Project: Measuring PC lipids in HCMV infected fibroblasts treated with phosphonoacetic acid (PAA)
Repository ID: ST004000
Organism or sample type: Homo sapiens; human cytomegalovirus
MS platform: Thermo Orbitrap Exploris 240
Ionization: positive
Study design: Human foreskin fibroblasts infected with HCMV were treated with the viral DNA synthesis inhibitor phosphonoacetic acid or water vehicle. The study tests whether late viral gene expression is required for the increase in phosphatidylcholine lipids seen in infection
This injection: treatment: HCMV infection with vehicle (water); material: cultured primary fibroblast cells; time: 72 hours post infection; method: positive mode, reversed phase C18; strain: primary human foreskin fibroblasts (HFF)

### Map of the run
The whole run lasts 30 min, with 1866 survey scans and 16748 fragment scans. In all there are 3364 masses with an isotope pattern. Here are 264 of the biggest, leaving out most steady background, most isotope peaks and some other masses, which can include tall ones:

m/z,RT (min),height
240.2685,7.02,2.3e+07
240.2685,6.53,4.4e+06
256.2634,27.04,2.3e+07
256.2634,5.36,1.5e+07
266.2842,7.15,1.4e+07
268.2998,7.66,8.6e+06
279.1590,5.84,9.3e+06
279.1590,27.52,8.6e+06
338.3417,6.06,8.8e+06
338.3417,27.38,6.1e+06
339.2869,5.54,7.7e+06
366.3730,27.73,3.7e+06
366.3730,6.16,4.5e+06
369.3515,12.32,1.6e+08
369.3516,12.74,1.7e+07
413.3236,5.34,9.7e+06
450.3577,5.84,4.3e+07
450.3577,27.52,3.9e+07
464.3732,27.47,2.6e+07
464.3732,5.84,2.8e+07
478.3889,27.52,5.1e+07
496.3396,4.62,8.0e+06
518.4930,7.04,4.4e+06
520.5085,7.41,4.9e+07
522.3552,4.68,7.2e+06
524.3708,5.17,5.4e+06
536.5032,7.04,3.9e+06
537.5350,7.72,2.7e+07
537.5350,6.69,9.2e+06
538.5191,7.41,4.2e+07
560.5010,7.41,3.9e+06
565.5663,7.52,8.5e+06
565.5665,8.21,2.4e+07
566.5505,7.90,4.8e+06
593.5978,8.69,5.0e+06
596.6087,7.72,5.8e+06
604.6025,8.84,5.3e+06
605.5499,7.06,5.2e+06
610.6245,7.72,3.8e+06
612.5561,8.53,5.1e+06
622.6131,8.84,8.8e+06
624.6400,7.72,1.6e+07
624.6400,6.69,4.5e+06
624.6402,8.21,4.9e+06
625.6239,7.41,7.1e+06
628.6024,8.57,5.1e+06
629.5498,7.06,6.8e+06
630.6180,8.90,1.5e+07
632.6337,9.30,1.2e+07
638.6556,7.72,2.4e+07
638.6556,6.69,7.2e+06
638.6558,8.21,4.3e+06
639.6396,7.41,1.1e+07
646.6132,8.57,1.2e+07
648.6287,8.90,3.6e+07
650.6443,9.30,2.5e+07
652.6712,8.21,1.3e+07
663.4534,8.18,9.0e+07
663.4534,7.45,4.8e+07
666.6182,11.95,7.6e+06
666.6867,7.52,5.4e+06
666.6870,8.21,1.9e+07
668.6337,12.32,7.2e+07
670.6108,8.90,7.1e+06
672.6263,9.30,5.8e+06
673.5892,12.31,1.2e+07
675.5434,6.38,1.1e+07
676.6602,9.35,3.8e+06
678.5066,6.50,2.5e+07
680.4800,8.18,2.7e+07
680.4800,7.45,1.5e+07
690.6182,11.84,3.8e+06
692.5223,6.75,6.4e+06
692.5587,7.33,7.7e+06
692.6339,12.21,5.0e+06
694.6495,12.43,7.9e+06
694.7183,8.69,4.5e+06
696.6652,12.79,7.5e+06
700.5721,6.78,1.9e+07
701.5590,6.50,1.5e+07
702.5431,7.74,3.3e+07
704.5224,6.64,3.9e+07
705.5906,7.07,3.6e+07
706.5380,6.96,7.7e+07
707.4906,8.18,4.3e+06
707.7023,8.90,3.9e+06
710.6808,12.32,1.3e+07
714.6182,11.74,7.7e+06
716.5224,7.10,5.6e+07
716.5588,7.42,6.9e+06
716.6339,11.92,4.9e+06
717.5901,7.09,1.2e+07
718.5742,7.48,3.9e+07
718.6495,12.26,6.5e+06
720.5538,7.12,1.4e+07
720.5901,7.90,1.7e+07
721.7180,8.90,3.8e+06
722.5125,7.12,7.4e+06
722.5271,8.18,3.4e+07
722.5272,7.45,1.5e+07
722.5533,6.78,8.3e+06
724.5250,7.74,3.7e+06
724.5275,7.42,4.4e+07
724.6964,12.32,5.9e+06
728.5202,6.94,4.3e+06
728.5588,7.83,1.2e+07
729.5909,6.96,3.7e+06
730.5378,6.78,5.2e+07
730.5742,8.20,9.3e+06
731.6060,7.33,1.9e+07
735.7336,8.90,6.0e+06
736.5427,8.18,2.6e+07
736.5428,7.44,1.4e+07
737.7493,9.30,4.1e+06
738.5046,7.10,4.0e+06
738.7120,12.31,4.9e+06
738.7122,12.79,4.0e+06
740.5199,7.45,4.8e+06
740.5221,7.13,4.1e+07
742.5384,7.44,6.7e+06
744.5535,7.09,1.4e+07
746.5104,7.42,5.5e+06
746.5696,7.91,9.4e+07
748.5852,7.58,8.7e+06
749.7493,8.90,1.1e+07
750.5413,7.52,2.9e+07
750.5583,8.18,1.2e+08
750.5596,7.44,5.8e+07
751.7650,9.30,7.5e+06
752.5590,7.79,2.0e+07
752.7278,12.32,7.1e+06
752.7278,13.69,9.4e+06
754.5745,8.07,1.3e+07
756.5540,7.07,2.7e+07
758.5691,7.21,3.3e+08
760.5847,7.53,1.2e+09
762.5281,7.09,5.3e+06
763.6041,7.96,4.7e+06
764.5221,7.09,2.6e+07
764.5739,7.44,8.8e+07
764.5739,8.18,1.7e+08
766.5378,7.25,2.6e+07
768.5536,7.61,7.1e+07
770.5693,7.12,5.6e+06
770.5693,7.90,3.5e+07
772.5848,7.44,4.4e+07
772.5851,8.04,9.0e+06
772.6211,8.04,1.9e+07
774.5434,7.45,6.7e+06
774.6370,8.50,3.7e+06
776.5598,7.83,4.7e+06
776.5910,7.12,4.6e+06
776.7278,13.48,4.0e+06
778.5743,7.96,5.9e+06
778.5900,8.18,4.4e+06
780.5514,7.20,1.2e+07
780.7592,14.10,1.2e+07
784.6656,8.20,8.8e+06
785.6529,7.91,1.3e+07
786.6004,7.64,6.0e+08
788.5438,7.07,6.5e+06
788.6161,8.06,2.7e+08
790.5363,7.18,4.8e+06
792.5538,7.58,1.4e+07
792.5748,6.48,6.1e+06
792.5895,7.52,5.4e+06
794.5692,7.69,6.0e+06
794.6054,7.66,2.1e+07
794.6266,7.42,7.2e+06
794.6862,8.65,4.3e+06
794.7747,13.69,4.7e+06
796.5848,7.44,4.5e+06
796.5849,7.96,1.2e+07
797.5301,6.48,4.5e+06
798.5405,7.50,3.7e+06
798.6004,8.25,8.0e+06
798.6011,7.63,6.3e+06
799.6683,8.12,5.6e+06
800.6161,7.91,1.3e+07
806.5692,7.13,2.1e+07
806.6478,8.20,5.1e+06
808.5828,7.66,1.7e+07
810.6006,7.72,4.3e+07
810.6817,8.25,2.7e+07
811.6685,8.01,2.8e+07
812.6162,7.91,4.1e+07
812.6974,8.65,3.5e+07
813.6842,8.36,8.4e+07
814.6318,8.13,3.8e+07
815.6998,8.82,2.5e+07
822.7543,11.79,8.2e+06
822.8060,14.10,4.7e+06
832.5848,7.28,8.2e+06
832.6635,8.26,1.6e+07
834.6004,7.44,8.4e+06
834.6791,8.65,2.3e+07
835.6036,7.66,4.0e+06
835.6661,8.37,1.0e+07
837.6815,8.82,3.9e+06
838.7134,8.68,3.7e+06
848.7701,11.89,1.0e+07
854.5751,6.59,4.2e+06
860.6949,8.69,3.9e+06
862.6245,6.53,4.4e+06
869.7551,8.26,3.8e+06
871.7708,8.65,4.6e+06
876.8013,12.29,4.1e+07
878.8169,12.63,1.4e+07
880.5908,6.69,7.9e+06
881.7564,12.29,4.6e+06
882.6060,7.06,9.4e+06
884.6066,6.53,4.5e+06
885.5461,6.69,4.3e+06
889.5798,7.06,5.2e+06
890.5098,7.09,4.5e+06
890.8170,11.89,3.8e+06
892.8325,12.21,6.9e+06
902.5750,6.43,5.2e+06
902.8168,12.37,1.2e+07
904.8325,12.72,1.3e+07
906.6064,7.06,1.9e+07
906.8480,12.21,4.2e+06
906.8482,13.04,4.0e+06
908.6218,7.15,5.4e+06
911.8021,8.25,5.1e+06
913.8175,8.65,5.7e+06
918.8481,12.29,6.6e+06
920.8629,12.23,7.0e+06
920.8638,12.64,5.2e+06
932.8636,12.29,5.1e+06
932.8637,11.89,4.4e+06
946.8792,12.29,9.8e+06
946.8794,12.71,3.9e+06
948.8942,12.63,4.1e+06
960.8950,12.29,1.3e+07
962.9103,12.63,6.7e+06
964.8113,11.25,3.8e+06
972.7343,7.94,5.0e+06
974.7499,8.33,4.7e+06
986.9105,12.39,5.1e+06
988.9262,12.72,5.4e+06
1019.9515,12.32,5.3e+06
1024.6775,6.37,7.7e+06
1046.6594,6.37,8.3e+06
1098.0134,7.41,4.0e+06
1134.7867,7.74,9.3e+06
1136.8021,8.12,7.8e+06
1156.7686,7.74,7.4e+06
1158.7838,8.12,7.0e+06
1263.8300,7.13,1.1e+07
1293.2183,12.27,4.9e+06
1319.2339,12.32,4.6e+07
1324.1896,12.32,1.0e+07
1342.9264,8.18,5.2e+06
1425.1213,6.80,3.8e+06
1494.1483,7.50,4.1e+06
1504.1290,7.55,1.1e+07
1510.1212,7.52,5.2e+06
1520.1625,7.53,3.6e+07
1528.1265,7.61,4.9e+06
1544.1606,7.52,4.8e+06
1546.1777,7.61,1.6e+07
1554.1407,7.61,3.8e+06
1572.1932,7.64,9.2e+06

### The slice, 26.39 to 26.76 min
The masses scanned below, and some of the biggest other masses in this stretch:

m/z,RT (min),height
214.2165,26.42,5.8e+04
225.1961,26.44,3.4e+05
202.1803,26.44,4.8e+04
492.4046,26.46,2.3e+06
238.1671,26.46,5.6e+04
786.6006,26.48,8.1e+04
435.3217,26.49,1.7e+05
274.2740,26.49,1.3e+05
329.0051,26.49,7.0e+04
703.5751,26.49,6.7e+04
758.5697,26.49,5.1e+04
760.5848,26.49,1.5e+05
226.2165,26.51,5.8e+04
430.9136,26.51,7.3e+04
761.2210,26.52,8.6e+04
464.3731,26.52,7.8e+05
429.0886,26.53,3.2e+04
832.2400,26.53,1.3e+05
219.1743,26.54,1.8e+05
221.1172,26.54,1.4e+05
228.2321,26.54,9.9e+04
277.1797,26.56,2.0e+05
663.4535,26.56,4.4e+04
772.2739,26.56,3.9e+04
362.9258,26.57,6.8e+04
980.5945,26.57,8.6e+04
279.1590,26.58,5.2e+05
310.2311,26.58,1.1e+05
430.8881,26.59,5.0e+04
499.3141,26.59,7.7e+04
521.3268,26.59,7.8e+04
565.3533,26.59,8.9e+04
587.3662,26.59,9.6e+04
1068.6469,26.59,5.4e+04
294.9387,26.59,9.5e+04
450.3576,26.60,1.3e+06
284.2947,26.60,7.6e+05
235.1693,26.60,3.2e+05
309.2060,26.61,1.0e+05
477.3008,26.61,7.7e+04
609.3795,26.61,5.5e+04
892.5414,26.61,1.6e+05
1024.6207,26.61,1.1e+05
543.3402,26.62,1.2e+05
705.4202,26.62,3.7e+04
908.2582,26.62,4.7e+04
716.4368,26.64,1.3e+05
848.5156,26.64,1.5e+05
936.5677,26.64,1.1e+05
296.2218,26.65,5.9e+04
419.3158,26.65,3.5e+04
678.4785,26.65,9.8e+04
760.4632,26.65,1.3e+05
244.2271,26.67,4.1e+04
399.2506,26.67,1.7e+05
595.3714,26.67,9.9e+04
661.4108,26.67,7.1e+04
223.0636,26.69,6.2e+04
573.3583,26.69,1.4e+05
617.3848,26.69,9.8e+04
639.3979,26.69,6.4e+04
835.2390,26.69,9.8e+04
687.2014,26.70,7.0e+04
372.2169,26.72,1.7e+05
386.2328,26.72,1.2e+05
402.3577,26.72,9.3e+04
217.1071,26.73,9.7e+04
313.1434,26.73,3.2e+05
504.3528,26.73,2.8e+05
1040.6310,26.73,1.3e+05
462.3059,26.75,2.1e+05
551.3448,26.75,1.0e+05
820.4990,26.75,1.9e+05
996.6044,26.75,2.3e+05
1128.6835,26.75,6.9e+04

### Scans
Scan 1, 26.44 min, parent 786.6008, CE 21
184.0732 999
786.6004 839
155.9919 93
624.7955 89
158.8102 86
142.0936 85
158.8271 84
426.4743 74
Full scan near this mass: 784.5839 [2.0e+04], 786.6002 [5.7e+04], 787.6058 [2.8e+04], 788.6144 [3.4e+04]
Lipid: PC 36:2 (C44H84NO8P, [M+H]+).
Peaks:
  184.0732: C5H15NO4P+
  786.6004: C44H85NO8P+ (precursor)

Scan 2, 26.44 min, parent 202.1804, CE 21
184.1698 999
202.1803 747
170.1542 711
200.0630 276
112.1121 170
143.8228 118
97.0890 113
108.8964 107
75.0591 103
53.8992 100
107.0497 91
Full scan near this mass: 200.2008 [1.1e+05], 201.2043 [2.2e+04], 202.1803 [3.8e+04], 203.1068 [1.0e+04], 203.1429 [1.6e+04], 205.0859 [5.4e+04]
Likely formula C11H23NO2 ([M+H]+, ion C11H24NO2+).
Ranked candidates for C11H23NO2 [M+H]+:
  11-aminoundecanoicacid, NCCCCCCCCCCC(=O)O, p=11%
  something else, p=89%
Peaks:
  112.1121: C7H14N+ loss of C4H10O2
  170.1542: C10H20NO+ loss of CH4O
  184.1698: C11H22NO+ loss of H2O
  202.1803: C11H24NO2+ (precursor)

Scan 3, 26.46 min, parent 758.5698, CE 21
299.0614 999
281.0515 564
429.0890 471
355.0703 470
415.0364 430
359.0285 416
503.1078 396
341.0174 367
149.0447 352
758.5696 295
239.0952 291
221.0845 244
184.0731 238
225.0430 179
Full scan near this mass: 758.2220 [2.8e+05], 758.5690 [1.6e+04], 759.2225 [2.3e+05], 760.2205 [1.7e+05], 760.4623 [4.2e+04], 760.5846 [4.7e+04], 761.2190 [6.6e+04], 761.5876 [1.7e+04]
No confident match or formula. The spectrum may be mixed.

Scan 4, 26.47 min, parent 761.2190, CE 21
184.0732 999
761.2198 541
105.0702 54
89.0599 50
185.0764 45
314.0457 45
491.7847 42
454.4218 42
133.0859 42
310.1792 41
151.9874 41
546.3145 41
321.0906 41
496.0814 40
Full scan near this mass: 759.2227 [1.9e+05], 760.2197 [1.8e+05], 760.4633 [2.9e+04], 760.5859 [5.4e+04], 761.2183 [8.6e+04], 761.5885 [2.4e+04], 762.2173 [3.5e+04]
No annotation.

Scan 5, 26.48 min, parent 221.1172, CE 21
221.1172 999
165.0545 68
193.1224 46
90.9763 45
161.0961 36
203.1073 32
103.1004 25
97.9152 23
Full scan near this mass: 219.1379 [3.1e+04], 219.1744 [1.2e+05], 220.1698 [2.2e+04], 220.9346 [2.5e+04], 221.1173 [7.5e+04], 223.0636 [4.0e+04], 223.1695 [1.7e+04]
The ion is C13H17O3+.
Ranked candidates for C13H16O3 [M+H]+:
  3-hydroxy-2-methyl-5-[(Z)-pent-1-enyl]benzoic acid, CCCC=Cc1cc(O)c(C)c(C(=O)O)c1, p=10%
  5,6-dimethoxy-3,3-dimethyl-2H-inden-1-one, COc1cc2c(cc1OC)C(C)(C)CC2=O, p=5%
  2,3,7,7-tetramethyl-6,8-dihydrochromene-4,5-dione, Cc1oc2c(c(=O)c1C)C(=O)CC(C)(C)C2, p=4%
  7-methoxy-2,2-dimethyl-3,4-dihydrochromene-6-carbaldehyde, COc1cc2c(cc1C=O)CCC(C)(C)O2, p=4%
  something else, p=77%
Peaks:
  161.0961: C11H13O+ loss of C2H4O2
  165.0545: C9H9O3+ loss of C4H8
  193.1224: C12H17O2+ loss of CO
  203.1073: C13H15O2+ loss of H2O
  221.1172: C13H17O3+ (precursor)

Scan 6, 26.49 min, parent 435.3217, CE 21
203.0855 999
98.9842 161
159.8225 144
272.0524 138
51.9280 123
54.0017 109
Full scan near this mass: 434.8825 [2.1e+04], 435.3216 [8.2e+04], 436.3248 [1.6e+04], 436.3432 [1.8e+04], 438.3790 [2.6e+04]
Ranked ion formulas (unconfirmed): C25H43N2O4+ 0.10.

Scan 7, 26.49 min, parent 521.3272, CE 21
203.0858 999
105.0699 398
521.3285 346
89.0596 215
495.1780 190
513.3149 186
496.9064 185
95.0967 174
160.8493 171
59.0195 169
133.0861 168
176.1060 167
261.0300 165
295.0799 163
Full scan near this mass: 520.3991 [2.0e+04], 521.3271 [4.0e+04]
Unassigned.

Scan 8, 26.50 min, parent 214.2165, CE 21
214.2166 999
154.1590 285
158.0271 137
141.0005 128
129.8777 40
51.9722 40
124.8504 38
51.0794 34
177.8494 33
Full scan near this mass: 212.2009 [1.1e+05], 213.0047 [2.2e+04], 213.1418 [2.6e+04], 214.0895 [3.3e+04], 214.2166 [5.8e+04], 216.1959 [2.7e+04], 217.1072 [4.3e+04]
Tentative composition C13H28NO+. The call may need more than this one scan.

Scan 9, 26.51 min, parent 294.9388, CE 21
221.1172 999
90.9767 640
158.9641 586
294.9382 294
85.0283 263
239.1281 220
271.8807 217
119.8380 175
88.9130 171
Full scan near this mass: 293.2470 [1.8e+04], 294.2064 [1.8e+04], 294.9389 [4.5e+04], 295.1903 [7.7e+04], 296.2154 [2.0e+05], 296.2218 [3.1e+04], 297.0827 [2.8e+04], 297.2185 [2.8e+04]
Likely salt cluster ion. The spectrum may be mixed.

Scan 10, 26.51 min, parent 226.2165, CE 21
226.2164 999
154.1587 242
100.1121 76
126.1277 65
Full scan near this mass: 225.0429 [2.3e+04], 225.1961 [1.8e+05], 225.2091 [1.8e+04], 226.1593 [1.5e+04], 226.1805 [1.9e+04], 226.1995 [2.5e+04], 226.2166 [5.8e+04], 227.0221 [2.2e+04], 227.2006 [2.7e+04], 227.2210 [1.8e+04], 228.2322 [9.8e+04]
The ion is C14H28NO+.
Peaks:
  100.1121: C6H14N+
  126.1277: C8H16N+
  154.1587: C10H20N+ loss of C4H8O
  226.2164: C14H28NO+ (precursor)

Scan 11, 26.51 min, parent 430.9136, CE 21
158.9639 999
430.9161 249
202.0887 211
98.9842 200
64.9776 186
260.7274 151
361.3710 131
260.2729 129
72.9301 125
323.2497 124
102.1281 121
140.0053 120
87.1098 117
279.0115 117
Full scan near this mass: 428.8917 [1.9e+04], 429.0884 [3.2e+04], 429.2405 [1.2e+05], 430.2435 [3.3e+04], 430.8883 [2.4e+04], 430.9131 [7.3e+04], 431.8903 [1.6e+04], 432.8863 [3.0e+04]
Likely salt cluster ion. A better scan would help confirm this.

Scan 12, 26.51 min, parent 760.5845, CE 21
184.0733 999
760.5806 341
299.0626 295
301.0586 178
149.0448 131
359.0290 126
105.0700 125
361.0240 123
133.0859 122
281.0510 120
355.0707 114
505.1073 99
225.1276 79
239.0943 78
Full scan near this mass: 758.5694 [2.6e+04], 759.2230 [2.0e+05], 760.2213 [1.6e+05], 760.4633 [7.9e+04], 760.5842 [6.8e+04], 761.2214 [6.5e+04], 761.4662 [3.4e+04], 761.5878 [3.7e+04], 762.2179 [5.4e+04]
No annotation. The spectrum may be mixed.

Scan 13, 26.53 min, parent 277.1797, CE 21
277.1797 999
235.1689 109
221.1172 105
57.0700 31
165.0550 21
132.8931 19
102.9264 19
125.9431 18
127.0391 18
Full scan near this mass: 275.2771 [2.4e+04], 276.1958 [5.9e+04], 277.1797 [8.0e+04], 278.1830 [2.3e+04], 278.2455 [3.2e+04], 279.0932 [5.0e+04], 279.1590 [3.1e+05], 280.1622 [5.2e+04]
The ion is C17H25O3+.
Peaks:
  57.0700: C4H9+
  127.0391: C6H7O3+
  165.0550: C9H9O3+
  221.1172: C13H17O3+ loss of C4H8
  235.1689: C15H23O2+ loss of C2H2O
  277.1797: C17H25O3+ (precursor)

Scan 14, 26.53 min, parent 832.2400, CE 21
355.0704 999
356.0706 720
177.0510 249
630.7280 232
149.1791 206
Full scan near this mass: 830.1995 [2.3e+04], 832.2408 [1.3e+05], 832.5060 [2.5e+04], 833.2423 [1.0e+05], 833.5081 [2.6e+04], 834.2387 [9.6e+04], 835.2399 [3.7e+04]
Likely siloxane background ion. A better scan would help confirm this.

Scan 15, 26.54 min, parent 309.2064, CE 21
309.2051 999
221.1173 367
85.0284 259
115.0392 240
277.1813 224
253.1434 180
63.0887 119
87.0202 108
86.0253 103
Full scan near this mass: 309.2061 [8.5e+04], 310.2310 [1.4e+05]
Likely formula C18H28O4 ([M+H]+, ion C18H29O4+).
Peaks:
  85.0284: C4H5O2+
  115.0392: C5H7O3+
  221.1173: C13H17O3+ loss of C5H12O
  253.1434: C14H21O4+ loss of C4H8
  309.2051: C18H29O4+ (precursor)

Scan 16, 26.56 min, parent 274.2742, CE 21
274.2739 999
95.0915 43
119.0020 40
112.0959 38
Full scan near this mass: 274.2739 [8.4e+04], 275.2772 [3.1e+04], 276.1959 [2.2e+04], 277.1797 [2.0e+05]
Tentative composition C16H36NO2+.

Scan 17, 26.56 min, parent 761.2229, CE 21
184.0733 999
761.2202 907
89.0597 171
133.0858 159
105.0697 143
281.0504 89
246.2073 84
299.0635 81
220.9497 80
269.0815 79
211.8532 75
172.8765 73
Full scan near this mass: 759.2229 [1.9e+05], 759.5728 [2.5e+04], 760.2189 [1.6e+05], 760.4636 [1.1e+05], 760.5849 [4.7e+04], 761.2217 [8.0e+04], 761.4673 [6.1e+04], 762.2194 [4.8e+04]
Unknown. The spectrum may be mixed.

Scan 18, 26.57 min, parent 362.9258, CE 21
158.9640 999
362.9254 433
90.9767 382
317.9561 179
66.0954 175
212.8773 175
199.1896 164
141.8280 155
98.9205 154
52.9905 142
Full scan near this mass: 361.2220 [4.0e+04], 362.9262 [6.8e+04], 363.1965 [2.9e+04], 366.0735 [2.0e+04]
Likely salt cluster ion.

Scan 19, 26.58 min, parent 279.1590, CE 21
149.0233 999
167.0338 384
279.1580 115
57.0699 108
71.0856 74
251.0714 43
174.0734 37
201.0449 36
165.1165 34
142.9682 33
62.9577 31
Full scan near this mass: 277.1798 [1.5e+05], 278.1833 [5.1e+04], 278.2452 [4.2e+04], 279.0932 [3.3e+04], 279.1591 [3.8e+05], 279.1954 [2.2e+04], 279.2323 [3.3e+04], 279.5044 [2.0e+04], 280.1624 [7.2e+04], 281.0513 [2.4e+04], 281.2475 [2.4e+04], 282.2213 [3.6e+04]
Tentatively MEHP, CCCCC(CC)COC(=O)c1ccccc1C(=O)O (C16H22O4, [M+H]+).
Ranked candidates for C16H22O4 [M+H]+:
  MEHP, CCCCC(CC)COC(=O)c1ccccc1C(=O)O, p=66%
  Octyl hydrogen phthalate, CCCCCCCCOC(=O)c1ccccc1C(=O)O, p=4%
  something else, p=30%
Peaks:
  57.0699: C4H9+
  71.0856: C5H11+
  149.0233: C8H5O3+
  167.0338: C8H7O4+
  279.1580: C16H23O4+ (precursor)

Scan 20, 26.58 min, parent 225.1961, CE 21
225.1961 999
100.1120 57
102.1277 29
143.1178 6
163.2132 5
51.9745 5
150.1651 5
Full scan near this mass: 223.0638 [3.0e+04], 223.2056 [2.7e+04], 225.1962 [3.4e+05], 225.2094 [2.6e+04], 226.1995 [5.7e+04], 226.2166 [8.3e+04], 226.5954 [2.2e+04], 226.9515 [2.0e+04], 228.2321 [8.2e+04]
Dicyclohexylurea, O=C(NC1CCCCC1)NC1CCCCC1; C13H24N2O, [M+H]+. No standard was run.
Ranked candidates for C13H24N2O [M+H]+:
  Dicyclohexylurea, O=C(NC1CCCCC1)NC1CCCCC1, p=90%
  something else, p=10%
Peaks:
  100.1120: C6H14N+
  102.1277: C6H16N+
  143.1178: C7H15N2O+ loss of C6H10
  225.1961: C13H25N2O+ (precursor)

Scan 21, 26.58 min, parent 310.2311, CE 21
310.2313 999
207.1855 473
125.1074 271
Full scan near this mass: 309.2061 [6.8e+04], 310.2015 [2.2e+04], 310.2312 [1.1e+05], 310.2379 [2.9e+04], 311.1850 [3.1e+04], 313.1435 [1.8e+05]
Tentatively N,N'-dicyclohexylthiomorpholine-4-carboximidamide, C1CCC(N=C(NC2CCCCC2)N2CCSCC2)CC1 (C17H31N3S, [M+H]+).
Ranked candidates for C17H31N3S [M+H]+:
  N,N'-dicyclohexylthiomorpholine-4-carboximidamide, C1CCC(N=C(NC2CCCCC2)N2CCSCC2)CC1, p=57%
  something else, p=43%
Peaks:
  125.1074: C7H13N2+
  207.1855: C13H23N2+
  310.2313: C17H32N3S+ (precursor)

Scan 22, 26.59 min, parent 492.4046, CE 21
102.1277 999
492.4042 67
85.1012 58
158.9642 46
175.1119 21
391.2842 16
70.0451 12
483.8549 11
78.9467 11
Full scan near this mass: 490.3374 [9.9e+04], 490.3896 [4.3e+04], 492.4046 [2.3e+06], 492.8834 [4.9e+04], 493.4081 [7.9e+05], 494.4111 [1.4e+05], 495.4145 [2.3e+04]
Tentatively CCCCCCNC(=O)CCC(C)C1CCC2C3C(O)CC4CC(O)CCC4(C)C3CC(O)C12C (C30H53NO4, [M+H]+).
Ranked candidates for C30H53NO4 [M+H]+:
  CCCCCCNC(=O)CCC(C)C1CCC2C3C(O)CC4CC(O)CCC4(C)C3CC(O)C12C, p=51%
  CCCCCCNC(=O)CCC(C)C1CCC2C3C(O)C(O)C4CC(O)CCC4(C)C3CCC12C (in silico), p=4%
  something else, p=45%
Peaks:
  85.1012: C6H13+
  102.1277: C6H16N+
  492.4042: C30H54NO4+ (precursor)

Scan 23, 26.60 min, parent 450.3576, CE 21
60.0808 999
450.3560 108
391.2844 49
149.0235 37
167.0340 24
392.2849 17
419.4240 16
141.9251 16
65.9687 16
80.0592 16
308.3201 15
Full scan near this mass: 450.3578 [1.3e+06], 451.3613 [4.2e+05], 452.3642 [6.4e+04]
The ion is C27H48NO4+.
Peaks:
  60.0808: C3H10N+
  391.2844: C24H39O4+ loss of C3H9N
  450.3560: C27H48NO4+ (precursor)

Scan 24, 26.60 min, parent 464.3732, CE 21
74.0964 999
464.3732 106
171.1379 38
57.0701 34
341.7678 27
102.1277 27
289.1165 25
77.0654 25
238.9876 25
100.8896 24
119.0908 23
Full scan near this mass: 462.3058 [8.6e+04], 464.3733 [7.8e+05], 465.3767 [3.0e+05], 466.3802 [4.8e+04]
Tentative composition C28H50NO4+.
Peaks:
  74.0964: C4H12N+
  464.3732: C28H50NO4+ (precursor)

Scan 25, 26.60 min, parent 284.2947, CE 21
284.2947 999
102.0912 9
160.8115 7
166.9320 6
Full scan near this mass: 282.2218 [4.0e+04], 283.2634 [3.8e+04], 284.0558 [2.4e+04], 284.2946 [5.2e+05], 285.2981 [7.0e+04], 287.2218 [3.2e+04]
The ion is C18H38NO+.

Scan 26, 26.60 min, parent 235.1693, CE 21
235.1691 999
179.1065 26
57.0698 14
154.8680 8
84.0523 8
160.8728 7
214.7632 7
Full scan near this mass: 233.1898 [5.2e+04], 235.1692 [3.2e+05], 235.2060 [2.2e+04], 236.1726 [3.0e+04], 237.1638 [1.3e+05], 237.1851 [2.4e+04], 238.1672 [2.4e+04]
Tentative composition C15H23O2+.
Ranked candidates for C15H22O2 [M+H]+:
  3,5-Di-tert-butylsalicylaldehyde, CC(C)(C)c1cc(C=O)c(O)c(C(C)(C)C)c1, p=16%
  3,5-Ditert-butyl-4-hydroxybenzaldehyde, CC(C)(C)c1cc(C=O)cc(C(C)(C)C)c1O, p=9%
  something else, p=75%
Peaks:
  57.0698: C4H9+
  179.1065: C11H15O2+ loss of C4H8
  235.1691: C15H23O2+ (precursor)

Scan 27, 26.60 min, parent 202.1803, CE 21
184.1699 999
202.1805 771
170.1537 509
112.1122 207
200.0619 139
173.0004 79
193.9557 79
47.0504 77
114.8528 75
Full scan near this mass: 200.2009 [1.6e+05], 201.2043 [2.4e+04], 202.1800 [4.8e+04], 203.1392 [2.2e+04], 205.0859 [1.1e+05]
Likely formula C11H23NO2 ([M+H]+, ion C11H24NO2+).
Ranked candidates for C11H23NO2 [M+H]+:
  11-aminoundecanoicacid, NCCCCCCCCCCC(=O)O, p=11%
  something else, p=89%
Peaks:
  112.1122: C7H14N+ loss of C4H10O2
  170.1537: C10H20NO+ loss of CH4O
  184.1699: C11H22NO+ loss of H2O
  202.1805: C11H24NO2+ (precursor)

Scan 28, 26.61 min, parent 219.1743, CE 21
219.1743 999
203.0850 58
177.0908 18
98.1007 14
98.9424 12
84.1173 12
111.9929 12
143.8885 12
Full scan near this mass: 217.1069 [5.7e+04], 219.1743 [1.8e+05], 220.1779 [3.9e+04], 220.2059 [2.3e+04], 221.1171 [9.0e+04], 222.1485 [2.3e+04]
Tentative composition C15H23O+. A better scan would help confirm this.

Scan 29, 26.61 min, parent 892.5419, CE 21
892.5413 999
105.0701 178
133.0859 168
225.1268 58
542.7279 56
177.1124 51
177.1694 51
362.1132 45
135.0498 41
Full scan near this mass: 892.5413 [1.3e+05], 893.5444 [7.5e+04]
Tentative composition C48H78NO14+.
Peaks:
  105.0701: C8H9+
  225.1268: C16H17O+
  892.5413: C48H78NO14+ (precursor)

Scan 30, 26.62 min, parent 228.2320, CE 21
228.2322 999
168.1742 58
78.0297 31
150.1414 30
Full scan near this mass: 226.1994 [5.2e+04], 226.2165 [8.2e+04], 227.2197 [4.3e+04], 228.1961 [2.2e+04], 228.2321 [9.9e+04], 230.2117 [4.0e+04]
Tentative composition C14H30NO+.

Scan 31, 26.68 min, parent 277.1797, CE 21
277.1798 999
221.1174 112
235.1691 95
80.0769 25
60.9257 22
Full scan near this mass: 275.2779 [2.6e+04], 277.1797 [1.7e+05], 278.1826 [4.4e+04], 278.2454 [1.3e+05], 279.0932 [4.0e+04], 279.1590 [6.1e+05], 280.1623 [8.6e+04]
The ion is C17H25O3+.
Peaks:
  221.1174: C13H17O3+ loss of C4H8
  235.1691: C15H23O2+ loss of C2H2O
  277.1798: C17H25O3+ (precursor)

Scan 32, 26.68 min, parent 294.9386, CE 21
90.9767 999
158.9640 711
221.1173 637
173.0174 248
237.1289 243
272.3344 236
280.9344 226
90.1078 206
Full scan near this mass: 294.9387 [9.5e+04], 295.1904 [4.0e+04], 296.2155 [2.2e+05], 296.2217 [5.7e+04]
Likely salt cluster ion.

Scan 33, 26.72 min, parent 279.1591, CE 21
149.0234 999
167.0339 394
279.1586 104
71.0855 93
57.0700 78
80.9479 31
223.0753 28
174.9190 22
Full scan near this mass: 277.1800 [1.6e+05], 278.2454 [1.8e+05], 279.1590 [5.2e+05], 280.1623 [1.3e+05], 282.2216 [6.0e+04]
Tentatively MEHP, CCCCC(CC)COC(=O)c1ccccc1C(=O)O (C16H22O4, [M+H]+).
Ranked candidates for C16H22O4 [M+H]+:
  MEHP, CCCCC(CC)COC(=O)c1ccccc1C(=O)O, p=67%
  Octyl hydrogen phthalate, CCCCCCCCOC(=O)c1ccccc1C(=O)O, p=4%
  something else, p=29%
Peaks:
  57.0700: C4H9+
  71.0855: C5H11+
  149.0234: C8H5O3+
  167.0339: C8H7O4+
  279.1586: C16H23O4+ (precursor)

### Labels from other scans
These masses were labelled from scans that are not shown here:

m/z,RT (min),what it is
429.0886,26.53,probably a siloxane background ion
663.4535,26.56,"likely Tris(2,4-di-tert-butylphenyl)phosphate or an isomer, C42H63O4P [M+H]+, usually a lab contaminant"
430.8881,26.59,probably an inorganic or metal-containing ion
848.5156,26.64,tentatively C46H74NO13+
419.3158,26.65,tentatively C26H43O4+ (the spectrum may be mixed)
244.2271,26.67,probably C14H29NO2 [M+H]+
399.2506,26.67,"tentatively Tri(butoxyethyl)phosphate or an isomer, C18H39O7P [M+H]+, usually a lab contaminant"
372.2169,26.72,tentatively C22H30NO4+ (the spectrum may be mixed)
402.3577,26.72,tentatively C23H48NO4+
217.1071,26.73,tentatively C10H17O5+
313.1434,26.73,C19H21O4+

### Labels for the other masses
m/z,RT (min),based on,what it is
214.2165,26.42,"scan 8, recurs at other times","tentatively C13H28NO+ (perhaps background, or a peak's tail)"
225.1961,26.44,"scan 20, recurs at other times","Dicyclohexylurea, C13H24N2O [M+H]+, usually a lab contaminant (perhaps background, or a peak's tail)"
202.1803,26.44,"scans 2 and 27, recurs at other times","probably C11H23NO2 [M+H]+ (perhaps background, or a peak's tail)"
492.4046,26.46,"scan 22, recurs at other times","tentatively CCCCCCNC(=O)CCC(C)C1CCC2C3C(O)CC4CC(O)CCC4(C)C3CC(O)C12C, C30H53NO4 [M+H]+ (perhaps background, or a peak's tail)"
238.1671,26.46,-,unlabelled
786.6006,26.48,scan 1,"PC 36:2, C44H84NO8P [M+H]+"
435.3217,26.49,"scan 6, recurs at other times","unlabelled (perhaps background, or a peak's tail)"
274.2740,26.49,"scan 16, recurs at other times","tentatively C16H36NO2+ (perhaps background, or a peak's tail)"
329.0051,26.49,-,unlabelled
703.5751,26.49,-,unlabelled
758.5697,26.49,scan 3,unlabelled
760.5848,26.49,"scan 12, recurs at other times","unlabelled (perhaps background, or a peak's tail)"
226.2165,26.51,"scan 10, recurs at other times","C14H28NO+ (perhaps background, or a peak's tail)"
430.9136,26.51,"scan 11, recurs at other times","probably a salt cluster ion (perhaps background, or a peak's tail)"
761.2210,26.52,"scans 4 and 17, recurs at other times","unlabelled (perhaps background, or a peak's tail)"
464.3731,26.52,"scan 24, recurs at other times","tentatively C28H50NO4+ (perhaps background, or a peak's tail)"
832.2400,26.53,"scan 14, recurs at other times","probably a siloxane background ion (perhaps background, or a peak's tail)"
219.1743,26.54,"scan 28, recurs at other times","tentatively C15H23O+ (perhaps background, or a peak's tail)"
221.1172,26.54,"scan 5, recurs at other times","C13H17O3+ (perhaps background, or a peak's tail)"
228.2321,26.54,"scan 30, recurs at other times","tentatively C14H30NO+ (perhaps background, or a peak's tail)"
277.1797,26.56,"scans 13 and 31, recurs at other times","C17H25O3+ (perhaps background, or a peak's tail)"
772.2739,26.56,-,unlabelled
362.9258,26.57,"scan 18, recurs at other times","probably a salt cluster ion (perhaps background, or a peak's tail)"
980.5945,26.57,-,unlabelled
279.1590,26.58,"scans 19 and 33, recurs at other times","tentatively MEHP, C16H22O4 [M+H]+, usually a lab contaminant (perhaps background, or a peak's tail)"
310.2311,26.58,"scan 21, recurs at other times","tentatively N,N'-dicyclohexylthiomorpholine-4-carboximidamide, C17H31N3S [M+H]+ (perhaps background, or a peak's tail)"
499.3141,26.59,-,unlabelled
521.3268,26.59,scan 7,unlabelled
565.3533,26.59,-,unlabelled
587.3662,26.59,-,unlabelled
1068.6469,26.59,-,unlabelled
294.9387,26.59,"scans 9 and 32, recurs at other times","probably a salt cluster ion (perhaps background, or a peak's tail)"
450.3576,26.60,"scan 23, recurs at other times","C27H48NO4+ (perhaps background, or a peak's tail)"
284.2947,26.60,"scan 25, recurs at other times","probably C18H38NO+ (perhaps background, or a peak's tail)"
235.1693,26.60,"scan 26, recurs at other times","tentatively C15H23O2+ (perhaps background, or a peak's tail)"
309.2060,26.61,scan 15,probably C18H28O4 [M+H]+
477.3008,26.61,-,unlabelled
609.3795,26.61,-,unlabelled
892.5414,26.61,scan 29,tentatively C48H78NO14+
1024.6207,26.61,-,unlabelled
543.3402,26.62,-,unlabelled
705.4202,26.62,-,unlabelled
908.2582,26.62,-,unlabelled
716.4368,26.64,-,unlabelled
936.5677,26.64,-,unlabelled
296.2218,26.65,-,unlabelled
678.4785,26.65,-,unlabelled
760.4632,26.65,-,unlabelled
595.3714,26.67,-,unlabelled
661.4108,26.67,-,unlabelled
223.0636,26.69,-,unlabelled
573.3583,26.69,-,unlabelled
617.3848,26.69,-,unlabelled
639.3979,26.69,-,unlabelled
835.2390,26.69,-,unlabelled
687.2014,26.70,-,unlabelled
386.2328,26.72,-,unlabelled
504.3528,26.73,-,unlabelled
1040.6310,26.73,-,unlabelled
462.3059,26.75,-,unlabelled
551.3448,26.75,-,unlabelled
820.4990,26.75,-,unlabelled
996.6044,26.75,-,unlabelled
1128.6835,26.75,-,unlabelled